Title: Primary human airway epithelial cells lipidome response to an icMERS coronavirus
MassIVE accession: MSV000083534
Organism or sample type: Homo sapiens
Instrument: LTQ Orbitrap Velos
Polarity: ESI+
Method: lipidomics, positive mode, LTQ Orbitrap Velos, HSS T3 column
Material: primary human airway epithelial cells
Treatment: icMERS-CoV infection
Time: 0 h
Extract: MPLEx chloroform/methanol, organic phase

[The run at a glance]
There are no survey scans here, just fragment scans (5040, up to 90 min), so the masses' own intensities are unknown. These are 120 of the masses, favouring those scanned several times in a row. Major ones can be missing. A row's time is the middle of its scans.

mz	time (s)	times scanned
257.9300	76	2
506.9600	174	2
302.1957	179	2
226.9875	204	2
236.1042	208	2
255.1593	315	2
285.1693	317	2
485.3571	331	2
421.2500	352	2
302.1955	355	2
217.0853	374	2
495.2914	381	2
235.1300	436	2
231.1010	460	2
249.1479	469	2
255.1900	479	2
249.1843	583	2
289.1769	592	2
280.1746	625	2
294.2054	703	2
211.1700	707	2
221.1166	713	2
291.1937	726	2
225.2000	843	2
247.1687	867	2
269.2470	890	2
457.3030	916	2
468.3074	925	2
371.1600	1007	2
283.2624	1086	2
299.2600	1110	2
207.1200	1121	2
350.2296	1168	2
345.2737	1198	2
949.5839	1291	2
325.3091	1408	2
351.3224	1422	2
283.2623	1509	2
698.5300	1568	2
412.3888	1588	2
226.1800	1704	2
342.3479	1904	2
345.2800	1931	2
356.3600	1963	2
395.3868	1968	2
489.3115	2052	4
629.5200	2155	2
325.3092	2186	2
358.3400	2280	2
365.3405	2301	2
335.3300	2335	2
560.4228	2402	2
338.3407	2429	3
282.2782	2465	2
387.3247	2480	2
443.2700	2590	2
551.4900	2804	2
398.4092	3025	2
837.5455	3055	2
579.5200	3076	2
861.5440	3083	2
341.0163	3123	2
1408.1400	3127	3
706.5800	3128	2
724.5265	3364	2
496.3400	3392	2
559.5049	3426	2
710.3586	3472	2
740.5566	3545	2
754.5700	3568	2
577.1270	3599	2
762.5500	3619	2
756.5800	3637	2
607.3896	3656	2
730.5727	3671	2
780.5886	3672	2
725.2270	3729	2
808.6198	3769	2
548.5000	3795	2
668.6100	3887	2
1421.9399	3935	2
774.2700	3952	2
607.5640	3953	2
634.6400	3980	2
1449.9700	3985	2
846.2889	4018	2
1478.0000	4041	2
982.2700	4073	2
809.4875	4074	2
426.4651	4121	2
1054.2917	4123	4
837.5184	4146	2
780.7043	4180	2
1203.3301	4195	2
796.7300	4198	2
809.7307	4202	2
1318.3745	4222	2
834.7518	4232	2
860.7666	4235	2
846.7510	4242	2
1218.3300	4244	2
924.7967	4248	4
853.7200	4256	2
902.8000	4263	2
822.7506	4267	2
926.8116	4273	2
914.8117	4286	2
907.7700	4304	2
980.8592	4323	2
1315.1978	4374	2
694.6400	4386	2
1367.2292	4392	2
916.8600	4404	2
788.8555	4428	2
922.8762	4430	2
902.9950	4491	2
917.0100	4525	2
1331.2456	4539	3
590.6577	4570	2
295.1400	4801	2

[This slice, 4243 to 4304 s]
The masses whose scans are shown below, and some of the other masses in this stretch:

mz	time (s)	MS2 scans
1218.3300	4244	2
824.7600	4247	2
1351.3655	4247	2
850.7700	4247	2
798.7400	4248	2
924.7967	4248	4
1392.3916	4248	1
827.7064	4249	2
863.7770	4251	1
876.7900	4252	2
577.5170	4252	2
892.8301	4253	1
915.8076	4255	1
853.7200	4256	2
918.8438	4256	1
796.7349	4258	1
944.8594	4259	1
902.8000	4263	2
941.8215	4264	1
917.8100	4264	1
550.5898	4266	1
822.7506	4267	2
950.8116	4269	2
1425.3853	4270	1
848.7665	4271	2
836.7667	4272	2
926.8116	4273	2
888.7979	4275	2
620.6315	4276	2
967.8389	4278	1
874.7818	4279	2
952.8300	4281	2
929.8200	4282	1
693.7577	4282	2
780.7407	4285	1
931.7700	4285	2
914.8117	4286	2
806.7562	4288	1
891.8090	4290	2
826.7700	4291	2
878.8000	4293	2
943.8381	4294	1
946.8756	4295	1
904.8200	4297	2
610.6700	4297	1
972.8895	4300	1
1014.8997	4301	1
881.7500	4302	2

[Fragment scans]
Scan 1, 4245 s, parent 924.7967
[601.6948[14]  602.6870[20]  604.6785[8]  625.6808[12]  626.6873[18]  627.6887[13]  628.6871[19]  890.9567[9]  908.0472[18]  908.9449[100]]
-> Best ion formula, uncertain: C59H106NO6+. This scan alone may not settle the call. Some main peaks are unassigned, so the spectrum may be mixed.

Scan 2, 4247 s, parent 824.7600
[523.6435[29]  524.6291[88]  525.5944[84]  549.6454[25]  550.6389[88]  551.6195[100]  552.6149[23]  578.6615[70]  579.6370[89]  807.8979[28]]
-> Best ion formula, uncertain: C51H100NO6+. What was isolated is the M+2 isotope of that ion.

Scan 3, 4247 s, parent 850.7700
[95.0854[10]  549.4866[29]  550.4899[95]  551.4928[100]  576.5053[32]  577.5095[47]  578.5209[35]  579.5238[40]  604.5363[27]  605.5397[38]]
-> By mass alone: 95.0854 C7H11+. Formula: undetermined. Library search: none.

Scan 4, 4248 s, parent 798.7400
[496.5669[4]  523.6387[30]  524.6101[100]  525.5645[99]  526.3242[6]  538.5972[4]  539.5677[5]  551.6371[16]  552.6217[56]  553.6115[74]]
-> Best ion formula, uncertain: C49H98NO6+. What was isolated is the M+2 isotope of that ion.

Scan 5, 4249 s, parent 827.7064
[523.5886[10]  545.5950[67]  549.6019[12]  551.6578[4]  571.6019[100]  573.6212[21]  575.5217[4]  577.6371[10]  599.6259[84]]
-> Composition C51H96NaO6+; not identified further. This scan alone may not settle the call.

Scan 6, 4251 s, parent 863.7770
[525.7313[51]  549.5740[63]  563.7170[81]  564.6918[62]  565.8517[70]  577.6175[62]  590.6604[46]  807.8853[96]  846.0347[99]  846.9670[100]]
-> Best ion formula, uncertain: C53H103N2O6+. Another ion of the same compound would help confirm this.

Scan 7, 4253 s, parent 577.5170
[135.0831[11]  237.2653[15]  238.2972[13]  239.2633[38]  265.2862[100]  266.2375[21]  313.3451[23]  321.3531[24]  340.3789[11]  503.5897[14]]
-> Best ion formula, uncertain: C37H69O4+.

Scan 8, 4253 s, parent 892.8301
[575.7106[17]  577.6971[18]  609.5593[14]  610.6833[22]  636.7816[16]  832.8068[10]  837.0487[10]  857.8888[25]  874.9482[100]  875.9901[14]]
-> Best ion formula, uncertain: C56H110NO6+.

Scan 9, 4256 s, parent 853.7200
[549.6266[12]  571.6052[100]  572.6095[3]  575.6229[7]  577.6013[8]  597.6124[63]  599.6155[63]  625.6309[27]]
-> Composition C53H98NaO6+; not identified further. This scan alone may not settle the call.

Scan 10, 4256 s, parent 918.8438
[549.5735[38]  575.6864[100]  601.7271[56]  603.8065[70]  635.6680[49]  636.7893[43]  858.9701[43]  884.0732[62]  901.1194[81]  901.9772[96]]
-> Best ion formula, uncertain: C58H112NO6+.

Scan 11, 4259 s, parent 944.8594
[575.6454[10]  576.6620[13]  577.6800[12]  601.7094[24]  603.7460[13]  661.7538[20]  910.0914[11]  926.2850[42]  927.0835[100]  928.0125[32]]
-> Best ion formula, uncertain: C60H114NO6+.

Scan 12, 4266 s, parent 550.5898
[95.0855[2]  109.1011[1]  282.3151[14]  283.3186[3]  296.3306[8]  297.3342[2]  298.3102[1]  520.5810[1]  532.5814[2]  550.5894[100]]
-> Composition C37H76NO+; not identified further. Estimated probability 0.93.
Fragment ions: 550.5894 = precursor; 532.5814 = C37H74N+ (loss of H2O); 520.5810 = C36H74N+ (loss of CH2O); 298.3102 = C19H40NO+; 296.3306 = C20H42N+; 282.3151 = C19H40N+; 109.1011 = C8H13+; 95.0855 = C7H11+

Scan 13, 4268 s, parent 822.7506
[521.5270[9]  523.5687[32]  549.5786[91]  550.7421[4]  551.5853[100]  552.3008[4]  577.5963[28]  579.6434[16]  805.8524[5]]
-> Composition C51H100NO6+; not identified further. This scan alone may not settle the call.

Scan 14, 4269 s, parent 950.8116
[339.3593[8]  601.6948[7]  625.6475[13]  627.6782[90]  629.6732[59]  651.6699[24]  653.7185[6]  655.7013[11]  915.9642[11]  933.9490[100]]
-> Best ion formula, uncertain: C61H108NO6+.

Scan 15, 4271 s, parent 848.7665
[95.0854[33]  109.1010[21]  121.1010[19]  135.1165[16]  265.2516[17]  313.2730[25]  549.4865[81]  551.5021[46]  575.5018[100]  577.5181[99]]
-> Level 3: TG 50:2 | C53H98O6 | [M+NH4]+. Only the total of carbons and double bonds is known.
Fragment ions: 577.5181 = C37H69O4+; 575.5018 = C37H67O4+; 551.5021 = C35H67O4+; 549.4865 = C35H65O4+; 313.2730 = C19H37O3+; 265.2516 = C18H33O+; 135.1165 = C10H15+; 121.1010 = C9H13+; 109.1010 = C8H13+; 95.0854 = C7H11+

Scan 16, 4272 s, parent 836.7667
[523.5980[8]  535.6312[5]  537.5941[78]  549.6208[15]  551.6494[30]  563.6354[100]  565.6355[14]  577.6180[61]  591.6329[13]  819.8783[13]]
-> Composition C52H102NO6+; not identified further. Estimated probability 0.98. Class: Glycerolipids. This scan alone may not settle the call.
Fragment ions: 537.5941 = C37H77O+

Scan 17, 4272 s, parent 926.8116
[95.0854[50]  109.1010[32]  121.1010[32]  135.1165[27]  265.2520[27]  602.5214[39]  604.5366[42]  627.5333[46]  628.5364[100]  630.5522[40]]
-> Lipid: TG 56:5 (C59H104O6, [M+NH4]+). Sum composition; the individual chains are not resolved.
Fragment ions: 627.5333 = C41H71O4+; 265.2520 = C18H33O+; 135.1165 = C10H15+; 121.1010 = C9H13+; 109.1010 = C8H13+; 95.0854 = C7H11+

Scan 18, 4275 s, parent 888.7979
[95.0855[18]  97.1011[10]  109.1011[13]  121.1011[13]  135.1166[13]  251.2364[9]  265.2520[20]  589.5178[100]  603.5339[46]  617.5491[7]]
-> Lipid: TG 53:3 (C56H102O6, [M+NH4]+).
Fragment ions: 617.5491 = C40H73O4+; 603.5339 = C39H71O4+; 589.5178 = C38H69O4+; 265.2520 = C18H33O+; 251.2364 = C17H31O+; 135.1166 = C10H15+; 121.1011 = C9H13+; 109.1011 = C8H13+; 97.1011 = C7H13+; 95.0855 = C7H11+

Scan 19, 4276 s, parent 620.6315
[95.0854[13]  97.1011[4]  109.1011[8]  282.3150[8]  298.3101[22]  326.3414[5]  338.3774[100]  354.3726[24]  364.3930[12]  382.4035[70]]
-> Composition C41H82NO2+; not identified further. Estimated probability 0.97.
Fragment ions: 382.4035 = C25H52NO+; 364.3930 = C25H50N+; 354.3726 = C23H48NO+; 338.3774 = C23H48N+; 326.3414 = C21H44NO+; 298.3101 = C19H40NO+; 282.3150 = C19H40N+; 109.1011 = C8H13+; 95.0854 = C7H11+

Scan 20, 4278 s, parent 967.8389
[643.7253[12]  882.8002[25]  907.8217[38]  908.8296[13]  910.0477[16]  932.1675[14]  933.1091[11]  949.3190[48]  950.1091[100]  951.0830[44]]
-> Best ion formula, uncertain: C61H111N2O6+. Another ion of the same compound would help confirm this.

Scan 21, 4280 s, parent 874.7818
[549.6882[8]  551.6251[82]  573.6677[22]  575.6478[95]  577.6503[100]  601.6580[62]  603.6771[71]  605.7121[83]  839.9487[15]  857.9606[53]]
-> Composition C55H104NO6+; not identified further.

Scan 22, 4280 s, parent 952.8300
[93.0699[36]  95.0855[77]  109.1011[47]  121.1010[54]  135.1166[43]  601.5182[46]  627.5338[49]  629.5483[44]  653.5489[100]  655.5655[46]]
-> Level 3: TG 58:6 | C61H106O6 | [M+NH4]+. Sum composition; the individual chains are not resolved.
Fragment ions: 655.5655 = C43H75O4+; 653.5489 = C43H73O4+; 629.5483 = C41H73O4+; 627.5338 = C41H71O4+; 601.5182 = C39H69O4+; 135.1166 = C10H15+; 121.1010 = C9H13+; 109.1011 = C8H13+; 95.0855 = C7H11+; 93.0699 = C7H9+

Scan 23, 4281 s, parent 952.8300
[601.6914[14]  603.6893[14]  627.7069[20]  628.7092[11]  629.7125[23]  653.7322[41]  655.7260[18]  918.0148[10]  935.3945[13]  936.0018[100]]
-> Best ion formula, uncertain: C61H110NO6+.

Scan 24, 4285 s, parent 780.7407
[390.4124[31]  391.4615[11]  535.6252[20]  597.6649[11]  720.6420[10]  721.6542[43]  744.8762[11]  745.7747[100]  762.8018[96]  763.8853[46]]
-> Best ion formula, uncertain: C49H98NO5+.

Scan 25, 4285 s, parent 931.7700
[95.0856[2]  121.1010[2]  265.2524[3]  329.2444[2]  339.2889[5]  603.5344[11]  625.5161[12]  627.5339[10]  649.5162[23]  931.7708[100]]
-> Ion C59H104NaO6+, likely [M+Na]+ of C59H104O6; structure open. Estimated probability 0.92. Class: Glycerolipids.
Fragment ions: 931.7708 = precursor; 603.5344 = C39H71O4+; 339.2889 = C21H39O3+; 329.2444 = C20H34NaO2+; 265.2524 = C18H33O+; 121.1010 = C9H13+; 95.0856 = C7H11+

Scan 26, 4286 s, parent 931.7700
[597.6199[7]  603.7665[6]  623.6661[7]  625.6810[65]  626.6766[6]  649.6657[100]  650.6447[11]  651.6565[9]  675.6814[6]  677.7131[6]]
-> Ion C59H104NaO6+, likely [M+Na]+ of C59H104O6; structure open. Estimated probability 0.87. Class: Glycerolipids. This scan alone may not settle the call.
Fragment ions: 677.7131 = C46H93O2+; 675.6814 = C49H87+; 649.6657 = C47H85+

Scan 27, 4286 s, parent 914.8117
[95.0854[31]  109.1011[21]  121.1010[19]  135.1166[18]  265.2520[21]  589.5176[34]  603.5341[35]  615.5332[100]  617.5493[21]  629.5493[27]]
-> triacylglycerol; TG 55:4; C58H104O6; [M+NH4]+.
Fragment ions: 629.5493 = C41H73O4+; 617.5493 = C40H73O4+; 615.5332 = C40H71O4+; 603.5341 = C39H71O4+; 589.5176 = C38H69O4+; 265.2520 = C18H33O+; 135.1166 = C10H15+; 121.1010 = C9H13+; 109.1011 = C8H13+; 95.0854 = C7H11+

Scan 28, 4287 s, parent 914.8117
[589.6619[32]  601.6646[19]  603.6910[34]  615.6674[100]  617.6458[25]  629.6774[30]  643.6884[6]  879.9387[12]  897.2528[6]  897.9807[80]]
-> Best ion formula, uncertain: C58H108NO6+. Estimated probability 0.59.
Fragment ions: 601.6646 = C43H85+; 589.6619 = C42H85+

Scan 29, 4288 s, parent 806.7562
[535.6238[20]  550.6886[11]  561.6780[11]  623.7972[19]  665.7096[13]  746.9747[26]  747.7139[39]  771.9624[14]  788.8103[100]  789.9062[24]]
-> Best ion formula, uncertain: C51H100NO5+. This scan alone may not settle the call.

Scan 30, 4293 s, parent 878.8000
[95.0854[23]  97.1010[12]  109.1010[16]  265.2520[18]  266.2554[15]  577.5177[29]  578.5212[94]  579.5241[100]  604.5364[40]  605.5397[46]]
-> By mass alone: 109.1010 C8H13+, 97.1010 C7H13+, 95.0854 C7H11+. Formula: undetermined. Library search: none.

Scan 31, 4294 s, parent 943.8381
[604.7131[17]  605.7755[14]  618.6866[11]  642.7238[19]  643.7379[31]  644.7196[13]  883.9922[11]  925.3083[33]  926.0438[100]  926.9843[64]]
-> Best ion formula, uncertain: C59H111N2O6+. Another ion of the same compound would help confirm this.

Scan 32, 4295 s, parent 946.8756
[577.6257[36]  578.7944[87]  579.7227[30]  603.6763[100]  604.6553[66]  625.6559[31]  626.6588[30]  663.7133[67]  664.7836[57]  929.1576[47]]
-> Best ion formula, uncertain: C60H116NO6+.

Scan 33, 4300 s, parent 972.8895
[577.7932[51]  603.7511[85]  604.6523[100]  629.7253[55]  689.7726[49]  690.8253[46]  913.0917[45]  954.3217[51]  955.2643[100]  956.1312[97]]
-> Best ion formula, uncertain: C62H118NO6+.

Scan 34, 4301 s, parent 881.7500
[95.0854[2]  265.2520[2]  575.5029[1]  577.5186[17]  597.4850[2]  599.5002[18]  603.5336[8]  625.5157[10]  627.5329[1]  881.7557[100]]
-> Ion C55H102NaO6+, likely [M+Na]+ of C55H102O6; structure open. Estimated probability 0.92. Class: Glycerolipids.
Fragment ions: 881.7557 = precursor; 625.5157 = C39H70NaO4+; 597.4850 = C37H66NaO4+; 577.5186 = C37H69O4+; 575.5029 = C37H67O4+; 265.2520 = C18H33O+; 95.0854 = C7H11+

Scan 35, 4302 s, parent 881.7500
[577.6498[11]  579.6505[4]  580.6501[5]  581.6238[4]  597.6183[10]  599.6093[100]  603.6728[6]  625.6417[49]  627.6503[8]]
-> Best ion formula, uncertain: C55H102NaO6+. Another ion of the same compound would help confirm this. Estimated probability 0.68.
Fragment ions: 597.6183 = C39H81O3+

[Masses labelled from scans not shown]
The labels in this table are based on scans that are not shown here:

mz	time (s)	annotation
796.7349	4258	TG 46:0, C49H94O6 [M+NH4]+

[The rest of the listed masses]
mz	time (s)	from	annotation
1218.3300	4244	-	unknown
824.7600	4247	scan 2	perhaps an isotope peak of C51H100NO6+
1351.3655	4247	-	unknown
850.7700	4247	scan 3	unknown
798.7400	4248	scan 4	perhaps an isotope peak of C49H98NO6+
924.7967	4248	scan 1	tentatively C59H106NO6+ (the spectrum may be mixed)
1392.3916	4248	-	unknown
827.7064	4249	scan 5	probably C51H96NaO6+
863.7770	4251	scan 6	tentatively C53H103N2O6+
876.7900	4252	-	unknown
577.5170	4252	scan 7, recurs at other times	tentatively C37H69O4+ (perhaps background, or a peak's tail)
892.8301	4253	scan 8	tentatively C56H110NO6+
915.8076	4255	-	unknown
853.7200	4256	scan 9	probably C53H98NaO6+
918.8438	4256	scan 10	tentatively C58H112NO6+
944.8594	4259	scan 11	tentatively C60H114NO6+
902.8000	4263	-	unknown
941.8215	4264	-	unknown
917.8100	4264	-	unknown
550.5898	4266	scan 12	C37H76NO+
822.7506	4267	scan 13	probably C51H100NO6+
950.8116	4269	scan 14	tentatively C61H108NO6+
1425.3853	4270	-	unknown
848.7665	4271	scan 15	TG 50:2, C53H98O6 [M+NH4]+
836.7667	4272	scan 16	probably C52H102NO6+
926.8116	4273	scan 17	TG 56:5, C59H104O6 [M+NH4]+
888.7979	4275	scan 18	TG 53:3, C56H102O6 [M+NH4]+
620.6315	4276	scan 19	C41H82NO2+
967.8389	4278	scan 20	tentatively C61H111N2O6+
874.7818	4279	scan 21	probably C55H104NO6+
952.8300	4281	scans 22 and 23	TG 58:6, C61H106O6 [M+NH4]+
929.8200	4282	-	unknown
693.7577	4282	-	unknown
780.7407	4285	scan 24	tentatively C49H98NO5+
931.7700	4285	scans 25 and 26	probably C59H104O6 [M+Na]+
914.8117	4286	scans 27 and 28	TG 55:4, C58H104O6 [M+NH4]+
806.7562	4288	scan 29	tentatively C51H100NO5+
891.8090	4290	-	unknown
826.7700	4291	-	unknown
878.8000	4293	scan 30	unknown
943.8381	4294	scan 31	tentatively C59H111N2O6+
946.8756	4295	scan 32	tentatively C60H116NO6+
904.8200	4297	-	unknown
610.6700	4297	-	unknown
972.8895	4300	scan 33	tentatively C62H118NO6+
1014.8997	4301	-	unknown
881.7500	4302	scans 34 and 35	probably C55H102O6 [M+Na]+